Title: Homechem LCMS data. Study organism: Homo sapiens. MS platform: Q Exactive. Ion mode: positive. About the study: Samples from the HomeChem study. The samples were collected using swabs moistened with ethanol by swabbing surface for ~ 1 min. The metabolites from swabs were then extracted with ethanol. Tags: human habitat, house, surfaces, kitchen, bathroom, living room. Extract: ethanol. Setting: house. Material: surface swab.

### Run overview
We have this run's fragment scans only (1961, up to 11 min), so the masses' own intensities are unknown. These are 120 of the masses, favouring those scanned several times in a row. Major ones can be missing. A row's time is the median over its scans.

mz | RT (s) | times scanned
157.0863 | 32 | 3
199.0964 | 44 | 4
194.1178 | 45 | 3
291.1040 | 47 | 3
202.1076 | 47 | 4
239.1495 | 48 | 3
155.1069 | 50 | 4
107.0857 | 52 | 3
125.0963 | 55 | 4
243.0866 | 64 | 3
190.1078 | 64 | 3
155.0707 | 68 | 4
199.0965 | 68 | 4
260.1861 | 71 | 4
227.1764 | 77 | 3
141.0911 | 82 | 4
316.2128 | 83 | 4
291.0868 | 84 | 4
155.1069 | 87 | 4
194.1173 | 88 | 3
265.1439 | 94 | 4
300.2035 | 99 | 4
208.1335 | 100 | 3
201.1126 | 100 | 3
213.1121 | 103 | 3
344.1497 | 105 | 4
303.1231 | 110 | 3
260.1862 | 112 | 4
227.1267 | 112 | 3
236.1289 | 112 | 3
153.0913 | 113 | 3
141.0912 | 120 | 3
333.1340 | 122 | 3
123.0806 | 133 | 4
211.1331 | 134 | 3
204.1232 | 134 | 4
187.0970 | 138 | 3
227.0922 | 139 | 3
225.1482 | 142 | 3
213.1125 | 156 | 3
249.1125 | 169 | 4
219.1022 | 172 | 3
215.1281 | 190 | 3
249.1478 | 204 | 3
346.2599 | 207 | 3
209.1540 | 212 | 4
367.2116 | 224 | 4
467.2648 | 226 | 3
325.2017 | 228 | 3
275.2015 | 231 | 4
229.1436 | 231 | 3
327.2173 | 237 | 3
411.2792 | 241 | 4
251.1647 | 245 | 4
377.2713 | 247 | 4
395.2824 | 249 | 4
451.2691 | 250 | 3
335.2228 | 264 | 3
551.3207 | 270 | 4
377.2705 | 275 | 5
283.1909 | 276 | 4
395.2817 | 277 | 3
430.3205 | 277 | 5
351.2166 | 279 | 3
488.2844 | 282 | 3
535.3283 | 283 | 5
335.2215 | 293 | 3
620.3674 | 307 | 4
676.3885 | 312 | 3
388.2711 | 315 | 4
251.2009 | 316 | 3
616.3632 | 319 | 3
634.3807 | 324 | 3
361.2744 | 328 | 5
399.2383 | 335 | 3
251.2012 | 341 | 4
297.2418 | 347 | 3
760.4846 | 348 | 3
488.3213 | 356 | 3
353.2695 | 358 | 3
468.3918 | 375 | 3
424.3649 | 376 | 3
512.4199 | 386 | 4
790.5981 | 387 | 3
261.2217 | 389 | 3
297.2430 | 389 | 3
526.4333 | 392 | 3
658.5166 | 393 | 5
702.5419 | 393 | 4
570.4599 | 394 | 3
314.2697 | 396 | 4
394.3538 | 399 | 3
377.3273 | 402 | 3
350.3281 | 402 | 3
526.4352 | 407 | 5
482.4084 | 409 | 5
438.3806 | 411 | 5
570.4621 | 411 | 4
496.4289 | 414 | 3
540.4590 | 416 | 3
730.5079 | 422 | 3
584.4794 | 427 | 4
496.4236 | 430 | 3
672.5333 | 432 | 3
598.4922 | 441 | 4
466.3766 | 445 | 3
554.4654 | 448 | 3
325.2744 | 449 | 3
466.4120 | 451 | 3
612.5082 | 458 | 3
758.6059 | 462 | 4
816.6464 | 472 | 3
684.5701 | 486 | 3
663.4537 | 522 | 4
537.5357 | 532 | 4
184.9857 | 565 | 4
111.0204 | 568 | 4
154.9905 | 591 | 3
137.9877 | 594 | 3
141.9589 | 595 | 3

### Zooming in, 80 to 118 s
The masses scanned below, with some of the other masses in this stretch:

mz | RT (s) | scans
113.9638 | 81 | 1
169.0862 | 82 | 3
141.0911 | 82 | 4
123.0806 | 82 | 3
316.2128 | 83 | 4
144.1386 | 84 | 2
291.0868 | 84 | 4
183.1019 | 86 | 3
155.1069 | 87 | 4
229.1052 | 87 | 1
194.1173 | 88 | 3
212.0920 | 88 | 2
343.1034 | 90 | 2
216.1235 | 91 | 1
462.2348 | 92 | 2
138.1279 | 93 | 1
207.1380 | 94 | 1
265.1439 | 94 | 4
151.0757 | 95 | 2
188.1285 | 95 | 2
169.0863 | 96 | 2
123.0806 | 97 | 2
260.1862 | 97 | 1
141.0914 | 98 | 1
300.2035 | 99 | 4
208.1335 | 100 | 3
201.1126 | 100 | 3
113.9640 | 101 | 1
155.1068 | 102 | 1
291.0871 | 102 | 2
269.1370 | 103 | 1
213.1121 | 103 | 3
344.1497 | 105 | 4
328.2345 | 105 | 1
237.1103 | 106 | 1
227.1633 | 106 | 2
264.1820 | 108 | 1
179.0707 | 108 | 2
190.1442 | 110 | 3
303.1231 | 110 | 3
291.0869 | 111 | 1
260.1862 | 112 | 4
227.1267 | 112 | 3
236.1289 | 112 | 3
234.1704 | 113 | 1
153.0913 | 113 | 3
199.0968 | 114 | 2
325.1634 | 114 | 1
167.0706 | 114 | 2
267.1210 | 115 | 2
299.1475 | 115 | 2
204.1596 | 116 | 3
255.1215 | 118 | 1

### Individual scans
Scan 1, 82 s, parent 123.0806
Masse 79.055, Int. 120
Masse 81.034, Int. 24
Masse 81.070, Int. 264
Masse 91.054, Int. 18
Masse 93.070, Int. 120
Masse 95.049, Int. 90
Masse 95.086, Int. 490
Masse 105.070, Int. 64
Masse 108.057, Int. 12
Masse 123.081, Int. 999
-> The ion is C8H11O+. Confidence 1.00.
Fragment ions: m/z 105.070 C8H9+ loss of H2O | m/z 95.086 C7H11+ loss of CO | m/z 95.049 C6H7O+ loss of C2H4 | m/z 93.070 C7H9+ loss of CH2O | m/z 81.070 C6H9+ loss of C2H2O | m/z 81.034 C5H5O+ loss of C3H6 | m/z 79.055 C6H7+ loss of C2H4O

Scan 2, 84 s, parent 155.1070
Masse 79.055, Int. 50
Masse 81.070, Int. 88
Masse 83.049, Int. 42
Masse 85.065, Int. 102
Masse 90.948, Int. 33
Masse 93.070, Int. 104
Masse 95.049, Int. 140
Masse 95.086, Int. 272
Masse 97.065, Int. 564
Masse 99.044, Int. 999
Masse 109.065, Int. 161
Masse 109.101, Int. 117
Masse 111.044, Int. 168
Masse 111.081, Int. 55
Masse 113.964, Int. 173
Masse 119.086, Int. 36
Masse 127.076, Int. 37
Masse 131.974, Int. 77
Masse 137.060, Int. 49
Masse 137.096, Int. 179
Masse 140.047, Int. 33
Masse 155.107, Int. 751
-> The ion is C9H15O2+. Confidence 1.00.
Fragment ions: m/z 155.107 C9H15O2+ precursor | m/z 137.096 C9H13O+ loss of H2O | m/z 111.081 C7H11O+ loss of C2H4O | m/z 111.044 C6H7O2+ loss of C3H8 | m/z 109.101 C8H13+ loss of CH2O2 | m/z 109.065 C7H9O+ loss of C2H6O | m/z 99.044 C5H7O2+ loss of C4H8 | m/z 97.065 C6H9O+ loss of C3H6O | m/z 95.086 C7H11+ loss of C2H4O2 | m/z 95.049 C6H7O+ loss of C3H8O | m/z 93.070 C7H9+ loss of C2H6O2 | m/z 85.065 C5H9O+ loss of C4H6O | m/z 83.049 C5H7O+ loss of C4H8O | m/z 81.070 C6H9+ loss of C3H6O2 | m/z 79.055 C6H7+ loss of C3H8O2

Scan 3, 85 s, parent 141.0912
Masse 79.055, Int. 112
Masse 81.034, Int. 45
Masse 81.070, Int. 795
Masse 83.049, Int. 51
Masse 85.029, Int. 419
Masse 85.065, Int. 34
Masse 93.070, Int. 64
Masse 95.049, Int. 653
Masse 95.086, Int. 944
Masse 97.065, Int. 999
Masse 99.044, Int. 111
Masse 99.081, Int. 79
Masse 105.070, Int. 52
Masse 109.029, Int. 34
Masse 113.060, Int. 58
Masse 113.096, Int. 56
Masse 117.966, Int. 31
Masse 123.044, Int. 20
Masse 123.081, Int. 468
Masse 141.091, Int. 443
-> The ion is C8H13O2+. Confidence 1.00.
Fragment ions: m/z 141.091 C8H13O2+ precursor | m/z 113.096 C7H13O+ loss of CO | m/z 113.060 C6H9O2+ loss of C2H4 | m/z 105.070 C8H9+ loss of 2 H2O | m/z 99.081 C6H11O+ loss of C2H2O | m/z 99.044 C5H7O2+ loss of C3H6 | m/z 97.065 C6H9O+ loss of C2H4O | m/z 95.086 C7H11+ loss of CH2O2 | m/z 95.049 C6H7O+ loss of C2H6O | m/z 93.070 C7H9+ loss of CH4O2 | m/z 85.029 C4H5O2+ loss of C4H8 | m/z 83.049 C5H7O+ loss of C3H6O | m/z 81.070 C6H9+ loss of C2H4O2 | m/z 81.034 C5H5O+ loss of C3H8O | m/z 79.055 C6H7+ loss of C2H6O2

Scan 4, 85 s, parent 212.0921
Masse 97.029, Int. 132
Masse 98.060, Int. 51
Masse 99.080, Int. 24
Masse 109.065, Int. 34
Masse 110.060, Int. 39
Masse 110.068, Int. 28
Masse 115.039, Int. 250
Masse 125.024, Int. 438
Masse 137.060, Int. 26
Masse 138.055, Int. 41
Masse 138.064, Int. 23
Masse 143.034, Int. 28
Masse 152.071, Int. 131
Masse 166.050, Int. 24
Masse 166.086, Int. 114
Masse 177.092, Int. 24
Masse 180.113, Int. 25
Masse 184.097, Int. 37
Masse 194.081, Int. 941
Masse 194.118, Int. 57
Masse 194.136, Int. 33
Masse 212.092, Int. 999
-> The ion is C10H14NO4+. Confidence 1.00.
Fragment ions: m/z 212.092 C10H14NO4+ precursor | m/z 194.081 C10H12NO3+ loss of H2O | m/z 166.086 C9H12NO2+ loss of CH2O2 | m/z 152.071 C8H10NO2+ loss of C2H4O2 | m/z 138.055 C7H8NO2+ loss of C3H6O2 | m/z 125.024 C6H5O3+ loss of C4H9NO | m/z 115.039 C5H7O3+ loss of C5H7NO | m/z 110.060 C6H8NO+ | m/z 98.060 C5H8NO+ | m/z 97.029 C5H5O2+

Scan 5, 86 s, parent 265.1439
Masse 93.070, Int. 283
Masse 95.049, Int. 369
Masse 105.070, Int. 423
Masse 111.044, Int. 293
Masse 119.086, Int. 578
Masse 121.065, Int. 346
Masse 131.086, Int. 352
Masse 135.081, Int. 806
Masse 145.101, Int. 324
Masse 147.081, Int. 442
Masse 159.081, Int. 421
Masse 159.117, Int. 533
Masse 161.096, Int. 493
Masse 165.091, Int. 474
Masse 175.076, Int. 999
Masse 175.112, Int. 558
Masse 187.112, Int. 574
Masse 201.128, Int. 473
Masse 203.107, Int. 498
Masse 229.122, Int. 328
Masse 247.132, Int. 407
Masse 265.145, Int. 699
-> The ion is C15H21O4+. Confidence 1.00.
Fragment ions: m/z 265.145 C15H21O4+ precursor | m/z 247.132 C15H19O3+ loss of H2O | m/z 229.122 C15H17O2+ loss of 2 H2O | m/z 203.107 C13H15O2+ loss of C2H6O2 | m/z 201.128 C14H17O+ loss of CH2O2 + H2O | m/z 187.112 C13H15O+ loss of C2H6O3 | m/z 175.112 C12H15O+ loss of C3H6O3 | m/z 175.076 C11H11O2+ loss of C4H10O2 | m/z 165.091 C10H13O2+ | m/z 161.096 C11H13O+ | m/z 159.117 C12H15+ | m/z 159.081 C11H11O+ | m/z 147.081 C10H11O+ | m/z 145.101 C11H13+ | m/z 131.086 C10H11+ | m/z 121.065 C8H9O+ | m/z 119.086 C9H11+ | m/z 111.044 C6H7O2+ | m/z 105.070 C8H9+ | m/z 95.049 C6H7O+ | m/z 93.070 C7H9+

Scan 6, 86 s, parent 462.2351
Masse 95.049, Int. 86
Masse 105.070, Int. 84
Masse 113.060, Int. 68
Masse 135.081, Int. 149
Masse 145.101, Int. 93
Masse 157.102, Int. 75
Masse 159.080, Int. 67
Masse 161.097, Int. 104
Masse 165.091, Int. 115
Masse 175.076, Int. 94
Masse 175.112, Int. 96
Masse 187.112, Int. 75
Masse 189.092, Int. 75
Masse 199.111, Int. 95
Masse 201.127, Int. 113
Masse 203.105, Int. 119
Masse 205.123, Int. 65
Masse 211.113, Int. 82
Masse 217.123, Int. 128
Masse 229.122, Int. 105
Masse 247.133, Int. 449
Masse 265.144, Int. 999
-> Ion C21H36NO10+, likely [M+NH4]+ of C21H32O10; structure open. Confidence 0.96. Class: Prenol lipids.
Fragment ions: m/z 265.144 C15H21O4+ | m/z 247.133 C15H19O3+ | m/z 229.122 C15H17O2+ | m/z 217.123 C14H17O2+ | m/z 211.113 C15H15O+ | m/z 205.123 C13H17O2+ | m/z 201.127 C14H17O+ | m/z 189.092 C12H13O2+ | m/z 187.112 C13H15O+ | m/z 175.112 C12H15O+ | m/z 175.076 C11H11O2+ | m/z 165.091 C10H13O2+ | m/z 161.097 C11H13O+ | m/z 159.080 C11H11O+ | m/z 157.102 C12H13+ | m/z 145.101 C11H13+ | m/z 113.060 C6H9O2+ | m/z 105.070 C8H9+ | m/z 95.049 C6H7O+
Structure candidates for C21H32O10 [M+NH4]+, most likely first: dihydrophaseic acid 4-O-glucoside, CC(C=CC1(O)C2(C)COC1(C)CC(OC1OC(CO)C(O)C(O)C1O)C2)=CC(=O)O, p=0.27 | CC1C2(OC3OC(CO)C(O)C(O)C3O)CC34CC(=O)OC3(CC(O)C4C)C1(C)CO2, p=0.05 | something else, p=0.68

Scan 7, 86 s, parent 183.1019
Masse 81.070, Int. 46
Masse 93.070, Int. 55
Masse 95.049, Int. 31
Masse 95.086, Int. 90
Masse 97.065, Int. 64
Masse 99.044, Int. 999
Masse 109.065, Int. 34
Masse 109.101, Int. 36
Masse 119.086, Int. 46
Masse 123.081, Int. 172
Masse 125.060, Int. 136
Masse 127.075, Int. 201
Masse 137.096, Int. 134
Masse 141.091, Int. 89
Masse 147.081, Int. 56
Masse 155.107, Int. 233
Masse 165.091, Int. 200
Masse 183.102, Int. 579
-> The ion is C10H15O3+. Confidence 1.00.
Fragment ions: m/z 183.102 C10H15O3+ precursor | m/z 165.091 C10H13O2+ loss of H2O | m/z 155.107 C9H15O2+ loss of CO | m/z 147.081 C10H11O+ loss of 2 H2O | m/z 141.091 C8H13O2+ loss of C2H2O | m/z 137.096 C9H13O+ loss of CH2O2 | m/z 127.075 C7H11O2+ loss of C3H4O | m/z 125.060 C7H9O2+ loss of C3H6O | m/z 119.086 C9H11+ loss of CH2O2 + H2O | m/z 99.044 C5H7O2+ loss of C5H8O | m/z 97.065 C6H9O+ loss of C4H6O2 | m/z 95.086 C7H11+ loss of C3H4O3 | m/z 93.070 C7H9+ loss of C3H6O3 | m/z 81.070 C6H9+

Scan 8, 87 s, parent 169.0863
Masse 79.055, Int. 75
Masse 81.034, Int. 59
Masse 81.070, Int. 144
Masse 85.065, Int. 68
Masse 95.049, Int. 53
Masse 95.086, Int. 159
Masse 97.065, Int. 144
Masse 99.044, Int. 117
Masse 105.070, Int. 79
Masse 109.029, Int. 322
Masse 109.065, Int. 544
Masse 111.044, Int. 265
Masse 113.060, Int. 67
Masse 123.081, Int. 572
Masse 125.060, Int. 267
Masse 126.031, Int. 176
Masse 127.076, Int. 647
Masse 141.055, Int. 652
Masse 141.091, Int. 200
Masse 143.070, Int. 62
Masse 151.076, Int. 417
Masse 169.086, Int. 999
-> The ion is C9H13O3+. Confidence 1.00.
Fragment ions: m/z 169.086 C9H13O3+ precursor | m/z 151.076 C9H11O2+ loss of H2O | m/z 143.070 C7H11O3+ loss of C2H2 | m/z 141.091 C8H13O2+ loss of CO | m/z 141.055 C7H9O3+ loss of C2H4 | m/z 127.076 C7H11O2+ loss of C2H2O | m/z 126.031 C6H6O3+• | m/z 125.060 C7H9O2+ loss of C2H4O | m/z 113.060 C6H9O2+ loss of C3H4O | m/z 111.044 C6H7O2+ loss of C3H6O | m/z 109.065 C7H9O+ loss of C2H4O2 | m/z 109.029 C6H5O2+ loss of C3H8O | m/z 105.070 C8H9+ loss of CH2O2 + H2O | m/z 99.044 C5H7O2+ loss of C4H6O | m/z 97.065 C6H9O+ loss of C3H4O2 | m/z 95.086 C7H11+ loss of C2H2O3 | m/z 95.049 C6H7O+ loss of C3H6O2 | m/z 85.065 C5H9O+ loss of C4H4O2 | m/z 81.070 C6H9+ loss of C3H4O3 | m/z 81.034 C5H5O+ loss of C4H8O2 | m/z 79.055 C6H7+ loss of C3H6O3

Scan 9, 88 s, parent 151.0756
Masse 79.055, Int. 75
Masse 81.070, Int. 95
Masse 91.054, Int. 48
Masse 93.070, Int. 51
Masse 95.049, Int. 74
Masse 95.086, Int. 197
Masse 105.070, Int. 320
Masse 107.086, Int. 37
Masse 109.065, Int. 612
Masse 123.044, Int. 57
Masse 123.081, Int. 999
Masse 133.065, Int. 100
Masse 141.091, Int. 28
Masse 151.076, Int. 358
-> The ion is C9H11O2+. Confidence 1.00.
Fragment ions: m/z 151.076 C9H11O2+ precursor | m/z 133.065 C9H9O+ loss of H2O | m/z 123.044 C7H7O2+ loss of C2H4 | m/z 109.065 C7H9O+ loss of C2H2O | m/z 105.070 C8H9+ loss of CH2O2 | m/z 95.086 C7H11+ loss of C2O2 | m/z 95.049 C6H7O+ loss of C3H4O | m/z 93.070 C7H9+ loss of C2H2O2 | m/z 91.054 C7H7+ loss of C2H4O2 | m/z 81.070 C6H9+ loss of C3H2O2 | m/z 79.055 C6H7+ loss of C3H4O2

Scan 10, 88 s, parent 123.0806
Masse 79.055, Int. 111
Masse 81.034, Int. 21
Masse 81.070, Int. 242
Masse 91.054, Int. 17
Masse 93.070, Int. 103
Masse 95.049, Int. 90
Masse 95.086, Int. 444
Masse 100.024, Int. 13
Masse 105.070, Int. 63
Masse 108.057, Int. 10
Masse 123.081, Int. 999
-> The ion is C8H11O+. Confidence 1.00.
Fragment ions: m/z 105.070 C8H9+ loss of H2O | m/z 95.086 C7H11+ loss of CO | m/z 95.049 C6H7O+ loss of C2H4 | m/z 93.070 C7H9+ loss of CH2O | m/z 81.070 C6H9+ loss of C2H2O | m/z 81.034 C5H5O+ loss of C3H6 | m/z 79.055 C6H7+ loss of C2H4O

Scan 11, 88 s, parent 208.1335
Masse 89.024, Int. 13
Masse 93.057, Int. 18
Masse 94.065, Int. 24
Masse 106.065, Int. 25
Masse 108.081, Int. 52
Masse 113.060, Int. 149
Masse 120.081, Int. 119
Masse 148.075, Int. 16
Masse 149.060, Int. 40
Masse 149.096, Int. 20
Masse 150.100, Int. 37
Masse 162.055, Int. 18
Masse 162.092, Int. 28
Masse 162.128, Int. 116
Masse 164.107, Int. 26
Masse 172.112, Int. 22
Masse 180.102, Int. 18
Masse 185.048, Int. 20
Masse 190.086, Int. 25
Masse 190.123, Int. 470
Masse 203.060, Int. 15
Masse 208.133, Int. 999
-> The ion is C12H18NO2+. Confidence 0.96.
Fragment ions: m/z 208.133 C12H18NO2+ precursor | m/z 190.123 C12H16NO+ loss of H2O | m/z 172.112 C12H14N+ loss of 2 H2O | m/z 164.107 C10H14NO+ loss of C2H4O | m/z 162.128 C11H16N+ loss of CH2O2 | m/z 162.092 C10H12NO+ loss of C2H6O | m/z 149.096 C10H13O+ loss of C2H5NO | m/z 149.060 C9H9O2+ loss of C3H9N | m/z 120.081 C8H10N+ loss of C4H8O2 | m/z 113.060 C6H9O2+ loss of C6H9N | m/z 108.081 C7H10N+ | m/z 106.065 C7H8N+ | m/z 94.065 C6H8N+

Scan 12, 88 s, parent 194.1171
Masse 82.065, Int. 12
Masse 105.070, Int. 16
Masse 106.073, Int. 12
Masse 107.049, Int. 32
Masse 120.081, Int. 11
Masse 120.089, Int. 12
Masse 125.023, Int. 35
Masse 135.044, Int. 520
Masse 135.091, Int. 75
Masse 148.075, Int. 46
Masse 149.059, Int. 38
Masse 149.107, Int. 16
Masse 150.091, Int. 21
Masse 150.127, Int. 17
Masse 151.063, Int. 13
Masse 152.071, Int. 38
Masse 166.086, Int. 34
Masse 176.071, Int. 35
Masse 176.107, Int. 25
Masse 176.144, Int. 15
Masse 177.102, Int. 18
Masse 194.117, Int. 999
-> The ion is C11H16NO2+. Confidence 1.00.
Fragment ions: m/z 194.117 C11H16NO2+ precursor | m/z 176.107 C11H14NO+ loss of H2O | m/z 166.086 C9H12NO2+ loss of C2H4 | m/z 152.071 C8H10NO2+ loss of C3H6 | m/z 150.091 C9H12NO+ loss of C2H4O | m/z 149.059 C9H9O2+ loss of C2H7N | m/z 135.044 C8H7O2+ loss of C3H9N | m/z 107.049 C7H7O+ loss of C4H9NO

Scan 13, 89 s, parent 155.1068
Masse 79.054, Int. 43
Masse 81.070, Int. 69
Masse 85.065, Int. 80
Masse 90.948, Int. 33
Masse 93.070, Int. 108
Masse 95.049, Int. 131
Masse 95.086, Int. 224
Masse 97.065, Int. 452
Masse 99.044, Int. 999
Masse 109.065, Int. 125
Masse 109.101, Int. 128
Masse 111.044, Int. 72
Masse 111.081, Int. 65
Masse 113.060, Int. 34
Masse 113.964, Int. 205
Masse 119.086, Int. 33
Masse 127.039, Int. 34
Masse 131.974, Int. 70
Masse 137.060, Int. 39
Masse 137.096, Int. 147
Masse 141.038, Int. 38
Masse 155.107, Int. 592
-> The ion is C9H15O2+. Confidence 1.00.
Fragment ions: m/z 155.107 C9H15O2+ precursor | m/z 137.096 C9H13O+ loss of H2O | m/z 111.081 C7H11O+ loss of C2H4O | m/z 111.044 C6H7O2+ loss of C3H8 | m/z 109.101 C8H13+ loss of CH2O2 | m/z 109.065 C7H9O+ loss of C2H6O | m/z 99.044 C5H7O2+ loss of C4H8 | m/z 97.065 C6H9O+ loss of C3H6O | m/z 95.086 C7H11+ loss of C2H4O2 | m/z 95.049 C6H7O+ loss of C3H8O | m/z 93.070 C7H9+ loss of C2H6O2 | m/z 85.065 C5H9O+ loss of C4H6O | m/z 81.070 C6H9+ loss of C3H6O2 | m/z 79.054 C6H7+ loss of C3H8O2

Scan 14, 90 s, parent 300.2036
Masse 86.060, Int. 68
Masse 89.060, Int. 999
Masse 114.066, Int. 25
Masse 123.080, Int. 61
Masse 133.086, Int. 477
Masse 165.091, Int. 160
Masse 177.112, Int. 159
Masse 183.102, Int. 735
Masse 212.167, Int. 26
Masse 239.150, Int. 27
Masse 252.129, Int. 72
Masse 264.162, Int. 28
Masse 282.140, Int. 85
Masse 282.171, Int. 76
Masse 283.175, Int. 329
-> Hexaethylene glycol, OCCOCCOCCOCCOCCOCCO; C12H26O7, [M+NH4]+. No standard was run. Confidence 0.91. Class: Organooxygen compounds.
Fragment ions: m/z 283.175 C12H27O7+ loss of NH3 | m/z 183.102 C10H15O3+ | m/z 165.091 C10H13O2+ | m/z 133.086 C6H13O3+ (*CCOCCOCCO) | m/z 89.060 C4H9O2+ (*CCOCCO)
Structure candidates for C12H26O7 [M+NH4]+, most likely first: Hexaethylene glycol, OCCOCCOCCOCCOCCOCCO, p=0.91 | something else, p=0.09

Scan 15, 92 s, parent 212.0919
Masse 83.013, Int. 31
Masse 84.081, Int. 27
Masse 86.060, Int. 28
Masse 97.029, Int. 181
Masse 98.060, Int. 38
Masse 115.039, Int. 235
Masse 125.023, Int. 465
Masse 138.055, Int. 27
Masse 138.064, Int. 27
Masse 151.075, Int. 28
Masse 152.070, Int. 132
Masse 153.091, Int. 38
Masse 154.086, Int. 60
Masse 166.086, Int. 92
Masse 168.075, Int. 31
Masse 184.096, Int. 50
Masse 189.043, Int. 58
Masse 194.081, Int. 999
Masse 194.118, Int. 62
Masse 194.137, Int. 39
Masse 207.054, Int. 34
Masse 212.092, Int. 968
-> The ion is C10H14NO4+. Confidence 1.00.
Fragment ions: m/z 212.092 C10H14NO4+ precursor | m/z 194.081 C10H12NO3+ loss of H2O | m/z 184.096 C9H14NO3+ loss of CO | m/z 166.086 C9H12NO2+ loss of CH2O2 | m/z 154.086 C8H12NO2+ loss of C2H2O2 | m/z 152.070 C8H10NO2+ loss of C2H4O2 | m/z 125.023 C6H5O3+ loss of C4H9NO | m/z 115.039 C5H7O3+ loss of C5H7NO | m/z 97.029 C5H5O2+

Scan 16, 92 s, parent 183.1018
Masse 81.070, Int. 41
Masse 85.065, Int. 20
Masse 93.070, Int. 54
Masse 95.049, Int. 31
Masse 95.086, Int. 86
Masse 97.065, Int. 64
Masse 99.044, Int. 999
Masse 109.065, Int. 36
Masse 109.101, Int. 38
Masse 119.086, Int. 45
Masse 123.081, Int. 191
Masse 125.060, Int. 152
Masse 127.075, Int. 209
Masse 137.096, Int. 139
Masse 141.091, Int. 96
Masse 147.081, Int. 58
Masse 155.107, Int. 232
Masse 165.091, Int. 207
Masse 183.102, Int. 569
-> The ion is C10H15O3+. Confidence 1.00.
Fragment ions: m/z 183.102 C10H15O3+ precursor | m/z 165.091 C10H13O2+ loss of H2O | m/z 155.107 C9H15O2+ loss of CO | m/z 147.081 C10H11O+ loss of 2 H2O | m/z 141.091 C8H13O2+ loss of C2H2O | m/z 137.096 C9H13O+ loss of CH2O2 | m/z 127.075 C7H11O2+ loss of C3H4O | m/z 125.060 C7H9O2+ loss of C3H6O | m/z 119.086 C9H11+ loss of CH2O2 + H2O | m/z 99.044 C5H7O2+ loss of C5H8O | m/z 97.065 C6H9O+ loss of C4H6O2 | m/z 95.086 C7H11+ loss of C3H4O3 | m/z 93.070 C7H9+ loss of C3H6O3 | m/z 81.070 C6H9+

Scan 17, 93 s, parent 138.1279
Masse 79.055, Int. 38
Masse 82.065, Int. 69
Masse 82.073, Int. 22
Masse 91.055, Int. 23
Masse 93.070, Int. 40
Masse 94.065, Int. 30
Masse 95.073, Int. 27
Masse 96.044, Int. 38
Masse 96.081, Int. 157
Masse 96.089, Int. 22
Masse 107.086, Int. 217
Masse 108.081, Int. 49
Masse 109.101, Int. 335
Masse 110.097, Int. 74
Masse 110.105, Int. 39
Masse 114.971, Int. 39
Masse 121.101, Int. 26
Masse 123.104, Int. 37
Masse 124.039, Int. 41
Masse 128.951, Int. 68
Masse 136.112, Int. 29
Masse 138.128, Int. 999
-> The ion is C9H16N+. Confidence 1.00.
Fragment ions: m/z 138.128 C9H16N+ precursor | m/z 110.097 C7H12N+ loss of C2H4 | m/z 109.101 C8H13+ loss of CH3N | m/z 108.081 C7H10N+ loss of C2H6 | m/z 107.086 C8H11+ loss of CH5N | m/z 96.081 C6H10N+ loss of C3H6 | m/z 94.065 C6H8N+ loss of C3H8 | m/z 93.070 C7H9+ loss of C2H7N | m/z 82.065 C5H8N+ loss of C4H8 | m/z 79.055 C6H7+ loss of C3H9N

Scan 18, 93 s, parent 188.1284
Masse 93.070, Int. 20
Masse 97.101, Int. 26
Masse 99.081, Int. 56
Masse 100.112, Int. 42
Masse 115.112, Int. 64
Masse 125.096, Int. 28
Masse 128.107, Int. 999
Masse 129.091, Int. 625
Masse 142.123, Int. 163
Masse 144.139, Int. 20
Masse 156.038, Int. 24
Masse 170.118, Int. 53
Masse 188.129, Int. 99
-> Ion C9H18NO3+, likely [M+H]+ of C9H17NO3; structure open. Confidence 0.85. Class: Carboxylic acids and derivatives.
Fragment ions: m/z 188.129 C9H18NO3+ precursor | m/z 170.118 C9H16NO2+ loss of H2O | m/z 142.123 C8H16NO+ loss of CH2O2 | m/z 129.091 C7H13O2+ loss of C2H5NO | m/z 128.107 C7H14NO+ loss of C2H4O2 | m/z 115.112 C7H15O+ loss of C2H3NO2 | m/z 100.112 C6H14N+ loss of C3H4O3 | m/z 99.081 C6H11O+ loss of C3H7NO2
Structure candidates for C9H17NO3 [M+H]+, most likely first: 2-amino-4-oxononanoic acid, CCCCCC(=O)CC(N)C(=O)O, p=0.52 | something else, p=0.48

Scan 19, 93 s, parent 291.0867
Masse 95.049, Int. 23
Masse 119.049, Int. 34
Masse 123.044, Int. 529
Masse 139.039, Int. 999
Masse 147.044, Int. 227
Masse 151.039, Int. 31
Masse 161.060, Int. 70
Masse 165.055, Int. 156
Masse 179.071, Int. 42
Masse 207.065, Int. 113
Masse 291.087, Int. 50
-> Level 2: epicatechin | C15H14O6 | [M+H]+ | c12c(O)cc(O)cc1OC(c1ccc(O)c(O)c1)C(O)C2 Alternative with the same formula: 3`,4,4`,5,7-Pentahydroxyflavan (Oc1cc(O)c2c(c1)OC(c1ccc(O)c(O)c1)CC2O). Class: Phenylpropanoids and polyketides > Flavonoids.
Fragment ions: m/z 291.087 C15H15O6+ precursor | m/z 207.065 C11H11O4+ loss of C4H4O2 | m/z 179.071 C10H11O3+ | m/z 165.055 C9H9O3+ | m/z 161.060 C10H9O2+ | m/z 151.039 C8H7O3+ | m/z 147.044 C9H7O2+ | m/z 139.039 C7H7O3+ | m/z 123.044 C7H7O2+ | m/z 119.049 C8H7O+ | m/z 95.049 C6H7O+

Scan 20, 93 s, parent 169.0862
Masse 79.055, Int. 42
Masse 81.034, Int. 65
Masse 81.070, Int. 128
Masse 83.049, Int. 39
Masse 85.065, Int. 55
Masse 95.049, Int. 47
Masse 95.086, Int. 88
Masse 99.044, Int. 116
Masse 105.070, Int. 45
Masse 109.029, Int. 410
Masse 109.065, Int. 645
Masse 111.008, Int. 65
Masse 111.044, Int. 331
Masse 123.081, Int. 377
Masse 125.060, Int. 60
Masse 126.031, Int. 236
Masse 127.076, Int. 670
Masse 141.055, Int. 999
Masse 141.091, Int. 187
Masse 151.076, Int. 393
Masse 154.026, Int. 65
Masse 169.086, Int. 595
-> The ion is C9H13O3+. Confidence 1.00.
Fragment ions: m/z 169.086 C9H13O3+ precursor | m/z 151.076 C9H11O2+ loss of H2O | m/z 141.091 C8H13O2+ loss of CO | m/z 141.055 C7H9O3+ loss of C2H4 | m/z 127.076 C7H11O2+ loss of C2H2O | m/z 126.031 C6H6O3+• | m/z 125.060 C7H9O2+ loss of C2H4O | m/z 111.044 C6H7O2+ loss of C3H6O | m/z 111.008 C5H3O3+ loss of C4H10 | m/z 109.065 C7H9O+ loss of C2H4O2 | m/z 109.029 C6H5O2+ loss of C3H8O | m/z 105.070 C8H9+ loss of CH2O2 + H2O | m/z 99.044 C5H7O2+ loss of C4H6O | m/z 95.086 C7H11+ loss of C2H2O3 | m/z 95.049 C6H7O+ loss of C3H6O2 | m/z 85.065 C5H9O+ loss of C4H4O2 | m/z 81.070 C6H9+ loss of C3H4O3 | m/z 81.034 C5H5O+ loss of C4H8O2 | m/z 79.055 C6H7+ loss of C3H6O3

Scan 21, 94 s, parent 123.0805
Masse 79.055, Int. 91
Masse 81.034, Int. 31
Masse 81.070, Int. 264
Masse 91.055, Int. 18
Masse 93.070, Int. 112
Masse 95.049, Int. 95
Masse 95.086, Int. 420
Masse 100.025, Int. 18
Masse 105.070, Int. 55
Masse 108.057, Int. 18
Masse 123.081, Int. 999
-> The ion is C8H11O+. Confidence 1.00.
Fragment ions: m/z 105.070 C8H9+ loss of H2O | m/z 95.086 C7H11+ loss of CO | m/z 95.049 C6H7O+ loss of C2H4 | m/z 93.070 C7H9+ loss of CH2O | m/z 91.055 C7H7+ loss of CH4O | m/z 81.070 C6H9+ loss of C2H2O | m/z 81.034 C5H5O+ loss of C3H6 | m/z 79.055 C6H7+ loss of C2H4O

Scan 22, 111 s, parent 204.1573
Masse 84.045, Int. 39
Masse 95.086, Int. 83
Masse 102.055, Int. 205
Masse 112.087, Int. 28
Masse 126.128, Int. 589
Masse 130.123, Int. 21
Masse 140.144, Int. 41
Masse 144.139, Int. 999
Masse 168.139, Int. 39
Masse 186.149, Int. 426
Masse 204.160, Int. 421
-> Formula: undetermined. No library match.

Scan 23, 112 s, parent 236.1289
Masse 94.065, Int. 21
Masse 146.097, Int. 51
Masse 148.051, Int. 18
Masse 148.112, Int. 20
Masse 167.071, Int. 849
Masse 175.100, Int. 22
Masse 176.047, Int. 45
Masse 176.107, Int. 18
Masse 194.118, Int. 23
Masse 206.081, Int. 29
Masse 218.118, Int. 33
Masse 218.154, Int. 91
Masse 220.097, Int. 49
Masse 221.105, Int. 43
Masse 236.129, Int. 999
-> The ion is C13H18NO3+. Confidence 0.98.
Fragment ions: m/z 236.129 C13H18NO3+ precursor | m/z 220.097 C12H14NO3+ loss of CH4 | m/z 167.071 C9H11O3+ loss of C4H7N | m/z 146.097 C10H12N+ loss of C3H6O3

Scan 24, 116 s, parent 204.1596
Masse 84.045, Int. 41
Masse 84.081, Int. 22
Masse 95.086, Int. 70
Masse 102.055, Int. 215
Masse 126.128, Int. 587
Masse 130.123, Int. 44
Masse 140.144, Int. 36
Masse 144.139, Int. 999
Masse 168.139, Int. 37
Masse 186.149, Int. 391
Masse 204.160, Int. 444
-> The ion is C10H22NO3+. Confidence 1.00. Class: Carboxylic acids and derivatives.
Fragment ions: m/z 204.160 C10H22NO3+ precursor | m/z 186.149 C10H20NO2+ loss of H2O | m/z 144.139 C8H18NO+ loss of C2H4O2 | m/z 130.123 C7H16NO+ loss of C3H6O2 | m/z 126.128 C8H16N+ loss of C2H6O3 | m/z 102.055 C4H8NO2+ | m/z 95.086 C7H11+ | m/z 84.045 C4H6NO+

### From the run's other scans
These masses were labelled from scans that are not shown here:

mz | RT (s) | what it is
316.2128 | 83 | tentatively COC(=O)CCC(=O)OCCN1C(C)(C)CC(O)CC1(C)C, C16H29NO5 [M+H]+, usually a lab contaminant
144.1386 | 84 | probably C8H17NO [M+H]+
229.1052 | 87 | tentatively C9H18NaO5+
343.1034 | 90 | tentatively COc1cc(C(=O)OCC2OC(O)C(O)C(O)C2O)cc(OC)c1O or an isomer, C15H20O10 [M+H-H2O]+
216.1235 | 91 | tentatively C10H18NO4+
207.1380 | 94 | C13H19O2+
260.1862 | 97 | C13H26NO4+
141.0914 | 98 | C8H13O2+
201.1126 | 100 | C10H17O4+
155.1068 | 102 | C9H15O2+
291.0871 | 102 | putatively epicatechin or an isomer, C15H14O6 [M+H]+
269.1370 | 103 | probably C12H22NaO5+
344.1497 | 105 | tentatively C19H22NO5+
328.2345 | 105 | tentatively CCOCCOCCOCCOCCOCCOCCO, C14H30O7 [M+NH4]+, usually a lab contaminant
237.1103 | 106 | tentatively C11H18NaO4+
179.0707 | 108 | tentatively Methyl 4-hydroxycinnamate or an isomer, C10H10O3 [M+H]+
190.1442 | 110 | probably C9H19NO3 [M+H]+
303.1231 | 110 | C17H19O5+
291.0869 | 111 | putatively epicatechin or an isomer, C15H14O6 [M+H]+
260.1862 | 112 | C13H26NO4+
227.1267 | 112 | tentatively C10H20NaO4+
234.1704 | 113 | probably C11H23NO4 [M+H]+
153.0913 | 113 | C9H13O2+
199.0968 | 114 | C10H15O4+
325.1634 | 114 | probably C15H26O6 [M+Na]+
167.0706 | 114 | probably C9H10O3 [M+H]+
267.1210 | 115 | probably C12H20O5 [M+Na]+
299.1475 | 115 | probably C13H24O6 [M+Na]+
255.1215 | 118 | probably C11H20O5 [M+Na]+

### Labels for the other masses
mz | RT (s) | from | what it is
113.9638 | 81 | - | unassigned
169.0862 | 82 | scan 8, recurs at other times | C9H13O3+ (perhaps background, or a peak's tail)
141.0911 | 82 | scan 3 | C8H13O2+
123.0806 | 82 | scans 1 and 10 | C8H11O+
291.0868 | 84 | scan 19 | putatively epicatechin or an isomer, C15H14O6 [M+H]+
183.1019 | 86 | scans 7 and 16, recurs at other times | C10H15O3+ (perhaps background, or a peak's tail)
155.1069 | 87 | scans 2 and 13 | C9H15O2+
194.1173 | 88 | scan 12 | C11H16NO2+
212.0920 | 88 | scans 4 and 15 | C10H14NO4+
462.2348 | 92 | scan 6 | probably C21H32O10 [M+NH4]+
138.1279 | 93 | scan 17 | C9H16N+
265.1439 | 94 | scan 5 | C15H21O4+
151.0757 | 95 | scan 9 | C9H11O2+
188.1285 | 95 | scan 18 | probably C9H17NO3 [M+H]+
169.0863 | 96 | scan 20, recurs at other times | C9H13O3+ (perhaps background, or a peak's tail)
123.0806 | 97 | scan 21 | C8H11O+
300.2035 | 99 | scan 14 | Hexaethylene glycol, C12H26O7 [M+NH4]+, usually a lab contaminant
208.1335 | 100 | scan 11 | C12H18NO2+
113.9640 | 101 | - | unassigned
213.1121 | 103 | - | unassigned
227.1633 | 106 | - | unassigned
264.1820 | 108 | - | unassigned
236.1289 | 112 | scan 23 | C13H18NO3+
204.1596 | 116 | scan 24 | C10H22NO3+